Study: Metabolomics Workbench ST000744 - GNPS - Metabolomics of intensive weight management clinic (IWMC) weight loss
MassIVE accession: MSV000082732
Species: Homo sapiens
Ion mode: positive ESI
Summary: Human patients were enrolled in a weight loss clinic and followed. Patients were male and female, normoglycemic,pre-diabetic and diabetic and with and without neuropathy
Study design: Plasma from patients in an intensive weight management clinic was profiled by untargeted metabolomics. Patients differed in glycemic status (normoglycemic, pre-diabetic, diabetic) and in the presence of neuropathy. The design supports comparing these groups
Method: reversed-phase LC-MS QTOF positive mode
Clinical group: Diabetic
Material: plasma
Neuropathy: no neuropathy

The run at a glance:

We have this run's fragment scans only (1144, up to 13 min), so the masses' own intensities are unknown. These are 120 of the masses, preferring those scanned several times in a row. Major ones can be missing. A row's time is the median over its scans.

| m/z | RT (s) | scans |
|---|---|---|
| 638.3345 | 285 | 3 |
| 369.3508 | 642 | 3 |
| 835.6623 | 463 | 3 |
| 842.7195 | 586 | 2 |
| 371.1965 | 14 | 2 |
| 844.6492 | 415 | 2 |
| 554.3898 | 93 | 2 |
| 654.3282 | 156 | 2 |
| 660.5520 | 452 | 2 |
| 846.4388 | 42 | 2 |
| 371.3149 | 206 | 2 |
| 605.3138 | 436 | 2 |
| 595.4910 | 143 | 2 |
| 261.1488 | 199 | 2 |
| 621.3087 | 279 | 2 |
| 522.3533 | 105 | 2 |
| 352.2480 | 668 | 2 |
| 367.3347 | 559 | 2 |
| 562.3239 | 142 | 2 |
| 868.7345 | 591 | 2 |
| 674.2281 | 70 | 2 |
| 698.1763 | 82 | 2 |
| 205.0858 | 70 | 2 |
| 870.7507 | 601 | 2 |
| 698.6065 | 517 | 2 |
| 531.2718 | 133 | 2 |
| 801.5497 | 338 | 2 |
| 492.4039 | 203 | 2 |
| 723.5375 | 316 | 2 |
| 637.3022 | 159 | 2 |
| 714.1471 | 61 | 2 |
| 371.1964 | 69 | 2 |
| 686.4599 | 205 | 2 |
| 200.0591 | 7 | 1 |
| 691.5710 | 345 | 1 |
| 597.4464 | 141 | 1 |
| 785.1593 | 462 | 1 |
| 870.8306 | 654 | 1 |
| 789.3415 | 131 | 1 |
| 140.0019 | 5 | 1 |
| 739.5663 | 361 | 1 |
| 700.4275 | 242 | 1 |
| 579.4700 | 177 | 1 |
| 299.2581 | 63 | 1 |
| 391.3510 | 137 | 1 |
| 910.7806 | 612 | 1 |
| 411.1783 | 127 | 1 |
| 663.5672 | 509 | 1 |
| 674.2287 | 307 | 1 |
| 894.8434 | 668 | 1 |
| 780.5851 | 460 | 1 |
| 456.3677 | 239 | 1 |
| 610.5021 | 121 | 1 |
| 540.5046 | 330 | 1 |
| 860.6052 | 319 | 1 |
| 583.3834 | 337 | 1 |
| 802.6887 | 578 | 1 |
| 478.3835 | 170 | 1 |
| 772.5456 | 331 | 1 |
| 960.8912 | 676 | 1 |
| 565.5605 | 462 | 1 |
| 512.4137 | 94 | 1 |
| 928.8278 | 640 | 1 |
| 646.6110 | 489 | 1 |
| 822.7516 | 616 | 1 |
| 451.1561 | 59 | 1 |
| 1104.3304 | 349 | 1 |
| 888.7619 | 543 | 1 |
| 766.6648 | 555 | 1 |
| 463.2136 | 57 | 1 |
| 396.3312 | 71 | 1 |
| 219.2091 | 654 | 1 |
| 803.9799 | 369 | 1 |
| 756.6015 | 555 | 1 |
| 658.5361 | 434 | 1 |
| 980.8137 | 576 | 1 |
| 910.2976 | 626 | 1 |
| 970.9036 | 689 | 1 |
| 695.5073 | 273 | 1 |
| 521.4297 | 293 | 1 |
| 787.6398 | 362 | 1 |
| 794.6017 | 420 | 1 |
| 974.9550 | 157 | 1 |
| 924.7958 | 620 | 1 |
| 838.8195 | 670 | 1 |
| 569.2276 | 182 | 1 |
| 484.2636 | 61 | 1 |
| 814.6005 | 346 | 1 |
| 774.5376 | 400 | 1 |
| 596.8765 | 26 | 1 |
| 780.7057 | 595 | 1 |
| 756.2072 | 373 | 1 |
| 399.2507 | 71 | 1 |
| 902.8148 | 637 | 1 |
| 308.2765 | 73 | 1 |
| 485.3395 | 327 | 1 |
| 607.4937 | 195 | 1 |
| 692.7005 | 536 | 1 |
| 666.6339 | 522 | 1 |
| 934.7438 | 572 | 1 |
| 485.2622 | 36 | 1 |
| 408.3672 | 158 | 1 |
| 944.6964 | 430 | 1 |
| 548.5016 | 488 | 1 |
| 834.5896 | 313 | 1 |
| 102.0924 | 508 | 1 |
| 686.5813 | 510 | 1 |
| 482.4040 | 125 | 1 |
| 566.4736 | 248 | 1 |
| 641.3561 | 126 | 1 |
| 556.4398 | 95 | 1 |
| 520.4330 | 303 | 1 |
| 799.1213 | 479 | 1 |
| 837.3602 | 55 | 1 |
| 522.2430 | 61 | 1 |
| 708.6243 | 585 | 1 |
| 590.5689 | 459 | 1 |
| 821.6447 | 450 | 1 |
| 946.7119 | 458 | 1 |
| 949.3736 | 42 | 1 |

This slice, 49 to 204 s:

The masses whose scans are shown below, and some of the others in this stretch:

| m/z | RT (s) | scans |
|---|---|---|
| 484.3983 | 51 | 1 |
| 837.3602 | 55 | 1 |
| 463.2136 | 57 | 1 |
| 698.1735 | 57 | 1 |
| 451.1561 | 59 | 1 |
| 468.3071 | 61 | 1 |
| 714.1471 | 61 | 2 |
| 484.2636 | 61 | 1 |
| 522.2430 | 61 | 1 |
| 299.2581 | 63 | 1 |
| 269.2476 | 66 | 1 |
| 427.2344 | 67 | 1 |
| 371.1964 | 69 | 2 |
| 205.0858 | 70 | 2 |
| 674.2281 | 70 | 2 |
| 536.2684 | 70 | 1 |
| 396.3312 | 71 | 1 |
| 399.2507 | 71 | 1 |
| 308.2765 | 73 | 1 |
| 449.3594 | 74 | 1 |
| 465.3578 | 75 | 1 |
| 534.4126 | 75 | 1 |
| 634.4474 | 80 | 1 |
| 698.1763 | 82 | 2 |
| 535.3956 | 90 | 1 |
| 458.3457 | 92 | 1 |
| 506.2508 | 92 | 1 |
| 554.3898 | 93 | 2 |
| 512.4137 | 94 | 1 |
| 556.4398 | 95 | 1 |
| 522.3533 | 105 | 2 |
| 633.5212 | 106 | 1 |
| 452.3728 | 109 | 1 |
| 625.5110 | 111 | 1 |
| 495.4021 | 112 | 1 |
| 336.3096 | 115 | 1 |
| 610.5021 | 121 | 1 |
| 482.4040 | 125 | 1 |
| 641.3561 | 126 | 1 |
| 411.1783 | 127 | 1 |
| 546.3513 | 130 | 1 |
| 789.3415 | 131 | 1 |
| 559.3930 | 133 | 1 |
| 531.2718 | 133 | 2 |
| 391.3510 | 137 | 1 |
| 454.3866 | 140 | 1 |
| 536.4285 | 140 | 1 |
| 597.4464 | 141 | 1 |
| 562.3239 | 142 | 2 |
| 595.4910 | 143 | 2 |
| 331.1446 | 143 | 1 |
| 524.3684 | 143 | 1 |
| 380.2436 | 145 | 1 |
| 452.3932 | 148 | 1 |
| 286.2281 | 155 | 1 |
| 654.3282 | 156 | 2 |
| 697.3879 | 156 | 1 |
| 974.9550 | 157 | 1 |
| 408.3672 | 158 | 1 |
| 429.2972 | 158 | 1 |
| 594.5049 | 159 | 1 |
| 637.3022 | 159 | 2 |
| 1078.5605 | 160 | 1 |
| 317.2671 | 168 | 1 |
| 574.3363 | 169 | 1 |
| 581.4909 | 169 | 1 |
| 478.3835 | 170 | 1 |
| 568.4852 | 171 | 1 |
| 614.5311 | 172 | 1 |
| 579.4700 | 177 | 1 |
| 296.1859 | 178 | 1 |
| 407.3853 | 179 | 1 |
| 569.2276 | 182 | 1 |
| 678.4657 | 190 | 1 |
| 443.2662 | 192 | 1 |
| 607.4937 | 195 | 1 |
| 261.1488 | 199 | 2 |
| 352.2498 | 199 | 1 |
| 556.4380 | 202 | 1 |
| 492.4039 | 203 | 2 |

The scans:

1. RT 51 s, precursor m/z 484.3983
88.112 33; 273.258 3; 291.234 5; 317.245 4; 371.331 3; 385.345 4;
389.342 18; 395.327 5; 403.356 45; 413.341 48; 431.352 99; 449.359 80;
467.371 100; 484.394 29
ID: Assigned product ions: 467.371 C28H51O5+, 431.352 C28H47O3+. Ion formula probably C28H54NO5+. (p = 0.69)

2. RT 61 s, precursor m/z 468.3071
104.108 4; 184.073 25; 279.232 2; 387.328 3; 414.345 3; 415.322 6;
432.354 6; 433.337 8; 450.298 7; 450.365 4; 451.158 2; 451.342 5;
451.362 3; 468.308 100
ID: Fragments: 450.298 C22H45NO6P+, 184.073 C5H15NO4P+. LPC 14:0, C22H46NO7P, [M+H]+; lysophosphatidylcholine by its class-specific fragments. The spectrum gives chain length, not branching or attachment site.

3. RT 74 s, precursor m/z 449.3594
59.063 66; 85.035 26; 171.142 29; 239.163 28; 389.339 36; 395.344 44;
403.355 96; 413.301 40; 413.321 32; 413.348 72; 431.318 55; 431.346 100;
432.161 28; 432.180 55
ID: Neutral losses: CH2O2 to 403.355, C2H4O2 to 389.339. Assigned ions: 403.355 C27H47O2+, 389.339 C26H45O2+, 239.163 C14H23O3+. Ion formula probably C28H49O4+.

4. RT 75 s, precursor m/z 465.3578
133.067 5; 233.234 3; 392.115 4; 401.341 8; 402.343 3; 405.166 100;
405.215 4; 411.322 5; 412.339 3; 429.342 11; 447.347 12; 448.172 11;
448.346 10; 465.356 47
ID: Ion formula probably C28H49O5+. This scan alone may not settle the call.

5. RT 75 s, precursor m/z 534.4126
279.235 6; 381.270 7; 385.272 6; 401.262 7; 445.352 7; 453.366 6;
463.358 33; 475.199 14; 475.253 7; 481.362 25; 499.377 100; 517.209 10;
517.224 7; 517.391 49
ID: Fragments: 517.391 C32H53O5+, 499.377 C32H51O4+, 463.358 C32H47O2+. The ion is C32H56NO5+. (p = 0.94)

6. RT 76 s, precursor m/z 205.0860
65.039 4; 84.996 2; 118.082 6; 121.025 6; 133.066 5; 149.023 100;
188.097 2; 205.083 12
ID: Peaks explained: 149.023 C8H5O3+, 133.066 C9H9O+. Likely Monobutyl phthalate, CCCCOC(=O)c1ccccc1C(=O)O or a close isomer (C12H14O4, [M+H-H2O]+). (p = 0.80). Likely class: Benzene and substituted derivatives.
Chance of each structure for C12H14O4 [M+H-H2O]+:
- 0.38 Monobutyl phthalate, CCCCOC(=O)c1ccccc1C(=O)O
- 0.62 something else

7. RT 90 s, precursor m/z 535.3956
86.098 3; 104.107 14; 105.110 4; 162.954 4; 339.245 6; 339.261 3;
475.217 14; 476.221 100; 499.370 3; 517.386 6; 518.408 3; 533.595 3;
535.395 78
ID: Ion formula probably C30H56NaO6+. Another ion of the same compound would help confirm this.

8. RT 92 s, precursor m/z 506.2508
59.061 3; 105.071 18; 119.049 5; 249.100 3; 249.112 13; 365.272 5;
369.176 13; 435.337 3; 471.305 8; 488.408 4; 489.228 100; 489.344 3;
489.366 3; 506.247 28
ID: Neutral losses: NH3 to 489.228. Assigned product ions: 489.228 C30H33O6+, 249.112 C14H17O4+, 119.049 C8H7O+, 105.071 C8H9+. Ion formula probably C30H36NO6+. (p = 0.57)

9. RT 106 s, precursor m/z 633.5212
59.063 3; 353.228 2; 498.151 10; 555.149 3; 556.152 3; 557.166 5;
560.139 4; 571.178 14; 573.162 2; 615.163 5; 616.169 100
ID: Ion formula probably C38H69N2O5+. Another ion of the same compound would help confirm this.

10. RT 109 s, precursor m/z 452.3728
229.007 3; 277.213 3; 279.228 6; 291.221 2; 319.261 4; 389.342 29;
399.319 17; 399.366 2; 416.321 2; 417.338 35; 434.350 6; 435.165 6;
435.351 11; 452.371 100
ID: Neutral losses: NH3 to 435.351, H2O + NH3 to 417.338. Ion formula probably C27H50NO4+. This scan alone may not settle the call. (p = 0.77).
Chance of each structure for C27H46O4 [M+NH4]+:
- 0.12 CC(C)CCCC(C)C1CCC2C3CC(=O)OC(C)(CCCCC(=O)O)C3CCC12C
- 0.08 CC(C)CCCC(C)C1CCC2C(CC(=O)O)C(C3(C)CCC(O)CC3=O)CCC12C
- 0.80 something else

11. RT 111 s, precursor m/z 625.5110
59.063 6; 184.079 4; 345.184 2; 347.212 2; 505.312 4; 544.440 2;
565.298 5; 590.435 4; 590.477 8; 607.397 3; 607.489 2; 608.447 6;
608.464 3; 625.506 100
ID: Neutral losses: H2O + NH3 to 590.477. Formula: undetermined. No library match.

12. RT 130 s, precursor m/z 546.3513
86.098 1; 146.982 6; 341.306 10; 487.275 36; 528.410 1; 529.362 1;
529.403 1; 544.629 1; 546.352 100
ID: The ion is C26H54NNaO7P+. Another ion of the same compound would help confirm this.

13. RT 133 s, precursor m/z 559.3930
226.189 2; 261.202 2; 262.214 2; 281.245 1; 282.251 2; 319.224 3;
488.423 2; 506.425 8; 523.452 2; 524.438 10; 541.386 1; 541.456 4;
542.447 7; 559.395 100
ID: Neutral losses: H2O to 541.386. Formula: undetermined. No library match.

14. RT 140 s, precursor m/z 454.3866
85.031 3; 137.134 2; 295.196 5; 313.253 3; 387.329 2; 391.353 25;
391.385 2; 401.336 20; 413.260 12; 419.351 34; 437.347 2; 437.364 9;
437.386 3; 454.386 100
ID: Neutral losses: NH3 to 437.364, H2O + NH3 to 419.351. Formula: undetermined. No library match.

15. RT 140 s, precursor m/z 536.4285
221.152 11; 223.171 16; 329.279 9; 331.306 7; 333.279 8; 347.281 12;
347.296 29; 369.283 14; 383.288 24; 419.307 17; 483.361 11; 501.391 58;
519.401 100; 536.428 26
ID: Tentative formulas, best first: C32H58NO5+, score 0.86. The first would be C32H54O5 as [M+NH4]+. If C32H58NO5+: assigned ions: 519.401 C32H55O5+, 501.391 C32H53O4+, 347.296 C23H39O2+, 333.279 C22H37O2+, 223.171 C14H23O2+, 221.152 C14H21O2+. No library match.

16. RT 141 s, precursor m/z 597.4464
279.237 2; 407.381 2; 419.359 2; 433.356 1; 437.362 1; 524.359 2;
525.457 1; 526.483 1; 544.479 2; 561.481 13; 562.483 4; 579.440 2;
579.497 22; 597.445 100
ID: Neutral losses: H2O to 579.440. Ion formula probably C36H62NaO5+. Another ion of the same compound would help confirm this.

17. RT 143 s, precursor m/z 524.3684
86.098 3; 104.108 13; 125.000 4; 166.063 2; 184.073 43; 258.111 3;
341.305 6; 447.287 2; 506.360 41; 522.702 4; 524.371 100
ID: Assigned ions: 506.360 C26H53NO6P+, 341.305 C21H41O3+, 184.073 C5H15NO4P+, 104.108 C5H14NO+. lysophosphatidylcholine; LPC 18:0; C26H54NO7P; [M+H]+. Branching and the place of the chain on the backbone are not determined.

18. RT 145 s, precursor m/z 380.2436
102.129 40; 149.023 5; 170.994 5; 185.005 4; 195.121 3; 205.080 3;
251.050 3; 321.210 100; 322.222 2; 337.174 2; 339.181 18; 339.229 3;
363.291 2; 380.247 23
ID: Small ions: 102.129 C6H16N+. Tentative formulas, best first: C18H38NO5S+, score 0.23. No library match.

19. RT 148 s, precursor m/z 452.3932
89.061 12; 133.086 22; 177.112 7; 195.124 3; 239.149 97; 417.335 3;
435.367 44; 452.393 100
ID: Likely formula C24H50O6 ([M+NH4]+, ion C24H54NO6+). (p = 0.98). Likely class: Organooxygen compounds.
Chance of each structure for C24H50O6 [M+NH4]+:
- 0.43 CCCCCCCCCCCCCCOCCOCCOCCOCCOCCO
- 0.05 CCCCCCCCCCCCC(C)OCCOCCOCCOCCOCCO (in silico)
- 0.52 something else

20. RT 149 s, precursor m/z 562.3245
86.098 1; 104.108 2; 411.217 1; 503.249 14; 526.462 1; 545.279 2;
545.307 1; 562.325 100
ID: Appears at about the same time as scan 17, and the two masses fit one molecule, C26H54NO7P, as [M+H]+ there and [M+K]+ here. So this ion is probably C26H54KNO7P+.

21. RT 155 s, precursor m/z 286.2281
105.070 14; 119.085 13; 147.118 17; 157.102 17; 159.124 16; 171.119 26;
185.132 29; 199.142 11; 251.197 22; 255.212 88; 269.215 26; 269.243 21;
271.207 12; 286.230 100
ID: Small ions: 157.102 C12H13+, 147.118 C11H15+, 105.070 C8H9+. Formula: undetermined. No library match.

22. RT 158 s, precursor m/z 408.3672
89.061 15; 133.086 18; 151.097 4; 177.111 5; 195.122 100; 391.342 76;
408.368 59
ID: Neutral losses: NH3 to 391.342. Assigned product ions: 391.342 C22H47O5+, 195.122 C8H19O5+. [M+NH4]+ of C22H46O5; a weak lead is 2-[2-[2-(2-tetradecoxyethoxy)ethoxy]ethoxy]ethanol, CCCCCCCCCCCCCCOCCOCCOCCOCCO or something close to it. (p = 0.51) Likely class: Organooxygen compounds.

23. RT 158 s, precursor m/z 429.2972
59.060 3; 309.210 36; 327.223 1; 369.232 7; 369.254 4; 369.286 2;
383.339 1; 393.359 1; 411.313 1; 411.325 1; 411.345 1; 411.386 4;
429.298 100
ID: Appears at about the same time as scan 22, and the two masses fit one molecule, C22H46O5, as [M+NH4]+ there and [M+K]+ here. The ion is then C22H46KO5+.

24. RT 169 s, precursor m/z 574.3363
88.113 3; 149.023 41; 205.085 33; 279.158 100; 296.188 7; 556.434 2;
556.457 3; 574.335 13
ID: Ion formula probably C32H48NO8+. Another ion of the same compound would help confirm this. (p = 0.68)

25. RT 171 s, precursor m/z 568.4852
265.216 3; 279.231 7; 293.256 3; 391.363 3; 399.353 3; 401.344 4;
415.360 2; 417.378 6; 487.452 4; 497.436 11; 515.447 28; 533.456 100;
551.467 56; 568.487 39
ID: Assigned product ions: 551.467 C34H63O5+, 533.456 C34H61O4+. Ion formula probably C34H66NO5+. (p = 0.58)

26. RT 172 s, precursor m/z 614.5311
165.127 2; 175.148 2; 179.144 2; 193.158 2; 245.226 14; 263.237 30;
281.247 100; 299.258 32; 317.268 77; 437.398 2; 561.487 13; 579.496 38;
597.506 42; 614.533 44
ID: Likely formula C36H68O6 ([M+NH4]+, ion C36H72NO6+). (p = 0.91)

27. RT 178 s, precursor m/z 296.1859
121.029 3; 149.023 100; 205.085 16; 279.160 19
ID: Neutral losses: NH3 to 279.160. Assigned ions: 279.160 C16H23O4+, 149.023 C8H5O3+. Likely Dibutyl phthalate, CCCCOC(=O)c1ccccc1C(=O)OCCCC or a close isomer (C16H22O4, [M+NH4]+). (p = 0.90). Likely class: Benzene and substituted derivatives.
Chance of each structure for C16H22O4 [M+NH4]+:
- 0.45 Dibutyl phthalate, CCCCOC(=O)c1ccccc1C(=O)OCCCC
- 0.03 Diisobutyl phthalate, CC(C)COC(=O)c1ccccc1C(=O)OCC(C)C
- 0.52 something else

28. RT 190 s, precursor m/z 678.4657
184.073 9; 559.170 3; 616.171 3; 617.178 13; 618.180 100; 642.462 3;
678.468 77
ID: Ion formula probably C35H69NO9P+. Some main peaks are unassigned, so the spectrum may be mixed.

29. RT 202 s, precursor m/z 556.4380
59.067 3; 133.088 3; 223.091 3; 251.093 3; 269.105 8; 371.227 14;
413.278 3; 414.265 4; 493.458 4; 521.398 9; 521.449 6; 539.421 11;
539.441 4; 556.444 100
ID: Likely formula C28H58O9 ([M+NH4]+, ion C28H62NO9+).

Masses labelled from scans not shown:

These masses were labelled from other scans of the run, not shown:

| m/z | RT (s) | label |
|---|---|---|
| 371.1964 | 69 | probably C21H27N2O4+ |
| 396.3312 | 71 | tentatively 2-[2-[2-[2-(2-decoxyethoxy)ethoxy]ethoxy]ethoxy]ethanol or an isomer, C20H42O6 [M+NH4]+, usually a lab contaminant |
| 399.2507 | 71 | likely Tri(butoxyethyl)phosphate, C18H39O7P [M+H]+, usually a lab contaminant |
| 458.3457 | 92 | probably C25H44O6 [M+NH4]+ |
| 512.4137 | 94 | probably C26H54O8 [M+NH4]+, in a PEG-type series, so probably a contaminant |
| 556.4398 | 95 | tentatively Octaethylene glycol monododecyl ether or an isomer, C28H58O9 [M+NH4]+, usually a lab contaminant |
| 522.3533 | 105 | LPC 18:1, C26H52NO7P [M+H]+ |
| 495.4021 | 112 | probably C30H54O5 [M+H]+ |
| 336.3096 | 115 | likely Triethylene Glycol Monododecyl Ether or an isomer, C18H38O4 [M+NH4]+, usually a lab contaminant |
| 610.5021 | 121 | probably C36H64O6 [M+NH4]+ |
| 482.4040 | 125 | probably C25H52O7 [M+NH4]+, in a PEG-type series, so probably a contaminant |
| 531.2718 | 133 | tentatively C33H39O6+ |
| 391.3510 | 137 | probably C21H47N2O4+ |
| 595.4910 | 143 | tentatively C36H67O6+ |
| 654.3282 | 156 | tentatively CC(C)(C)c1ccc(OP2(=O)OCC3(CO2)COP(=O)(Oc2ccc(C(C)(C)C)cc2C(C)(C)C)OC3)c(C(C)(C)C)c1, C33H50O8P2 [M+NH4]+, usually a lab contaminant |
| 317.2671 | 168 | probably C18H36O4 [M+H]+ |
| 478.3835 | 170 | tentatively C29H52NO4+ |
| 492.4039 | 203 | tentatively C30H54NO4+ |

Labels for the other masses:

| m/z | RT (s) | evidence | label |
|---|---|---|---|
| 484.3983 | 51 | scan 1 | tentatively C28H54NO5+ |
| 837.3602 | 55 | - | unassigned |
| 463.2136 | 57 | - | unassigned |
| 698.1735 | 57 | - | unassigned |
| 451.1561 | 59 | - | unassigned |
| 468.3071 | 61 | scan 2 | LPC 14:0, C22H46NO7P [M+H]+ |
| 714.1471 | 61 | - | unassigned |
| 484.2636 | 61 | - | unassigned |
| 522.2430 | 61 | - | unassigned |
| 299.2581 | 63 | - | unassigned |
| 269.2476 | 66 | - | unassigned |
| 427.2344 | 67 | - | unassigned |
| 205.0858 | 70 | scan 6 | likely Monobutyl phthalate or an isomer, C12H14O4 [M+H-H2O]+, usually a lab contaminant |
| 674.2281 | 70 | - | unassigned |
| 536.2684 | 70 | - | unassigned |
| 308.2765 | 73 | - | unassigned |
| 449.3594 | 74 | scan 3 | tentatively C28H49O4+ |
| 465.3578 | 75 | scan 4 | tentatively C28H49O5+ |
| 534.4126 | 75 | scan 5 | C32H56NO5+ |
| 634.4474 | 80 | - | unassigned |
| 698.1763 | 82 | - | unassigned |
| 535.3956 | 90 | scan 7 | tentatively C30H56NaO6+ |
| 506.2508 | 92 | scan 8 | tentatively C30H36NO6+ |
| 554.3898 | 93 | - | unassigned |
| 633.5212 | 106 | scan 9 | tentatively C38H69N2O5+ |
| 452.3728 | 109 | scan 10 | tentatively C27H50NO4+ |
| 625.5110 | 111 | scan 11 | unassigned |
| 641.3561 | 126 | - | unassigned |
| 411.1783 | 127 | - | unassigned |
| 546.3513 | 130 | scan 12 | probably C26H54NNaO7P+ |
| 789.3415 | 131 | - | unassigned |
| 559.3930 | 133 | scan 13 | unassigned |
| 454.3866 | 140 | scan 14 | unassigned |
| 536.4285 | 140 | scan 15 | unassigned |
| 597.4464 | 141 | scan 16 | tentatively C36H62NaO5+ |
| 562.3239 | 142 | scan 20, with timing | probably [M+K]+ of the molecule that gives 524.3684 (LPC 18:0) |
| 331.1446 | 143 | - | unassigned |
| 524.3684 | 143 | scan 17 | LPC 18:0, C26H54NO7P [M+H]+ |
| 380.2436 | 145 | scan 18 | unassigned |
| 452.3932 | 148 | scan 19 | probably C24H50O6 [M+NH4]+, in a PEG-type series, so probably a contaminant |
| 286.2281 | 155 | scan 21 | unassigned |
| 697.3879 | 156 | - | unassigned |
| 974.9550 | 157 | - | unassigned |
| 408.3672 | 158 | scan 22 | tentatively 2-[2-[2-(2-tetradecoxyethoxy)ethoxy]ethoxy]ethanol or an isomer, C22H46O5 [M+NH4]+, usually a lab contaminant |
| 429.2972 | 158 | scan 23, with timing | probably [M+K]+ of the molecule that gives 408.3672 (C22H46O5), usually a lab contaminant |
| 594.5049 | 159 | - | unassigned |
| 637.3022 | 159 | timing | probably [M+H]+ of the molecule that gives 654.3282 (C33H50O8P2), usually a lab contaminant |
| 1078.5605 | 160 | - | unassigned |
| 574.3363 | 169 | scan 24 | tentatively C32H48NO8+ |
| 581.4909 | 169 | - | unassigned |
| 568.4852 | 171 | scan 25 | tentatively C34H66NO5+ |
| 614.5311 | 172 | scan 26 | probably C36H68O6 [M+NH4]+ |
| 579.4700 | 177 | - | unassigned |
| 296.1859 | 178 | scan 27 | likely Dibutyl phthalate or an isomer, C16H22O4 [M+NH4]+, usually a lab contaminant |
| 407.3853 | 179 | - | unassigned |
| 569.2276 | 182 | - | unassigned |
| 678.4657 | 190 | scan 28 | tentatively C35H69NO9P+ (the spectrum may be mixed) |
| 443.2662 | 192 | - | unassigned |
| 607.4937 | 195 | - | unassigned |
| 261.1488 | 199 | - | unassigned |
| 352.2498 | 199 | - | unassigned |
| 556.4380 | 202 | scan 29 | probably C28H58O9 [M+NH4]+ |

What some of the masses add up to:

- At 143 s, 2 masses probably come from one molecule, LPC 18:0 (C26H54NO7P): 524.3684 [M+H]+ and 562.3239 [M+K]+.
- At 156 s, 2 masses probably come from one molecule, tentatively CC(C)(C)c1ccc(OP2(=O)OCC3(CO2)COP(=O)(Oc2ccc(C(C)(C)C)cc2C(C)(C)C)OC3)c(C(C)(C)C)c1 (C33H50O8P2), usually a lab contaminant: 654.3282 [M+NH4]+ and 637.3022 [M+H]+.
- At 158 s, 2 masses probably come from one molecule, tentatively 2-[2-[2-(2-tetradecoxyethoxy)ethoxy]ethoxy]ethanol or an isomer (C22H46O5), usually a lab contaminant: 408.3672 [M+NH4]+ and 429.2972 [M+K]+.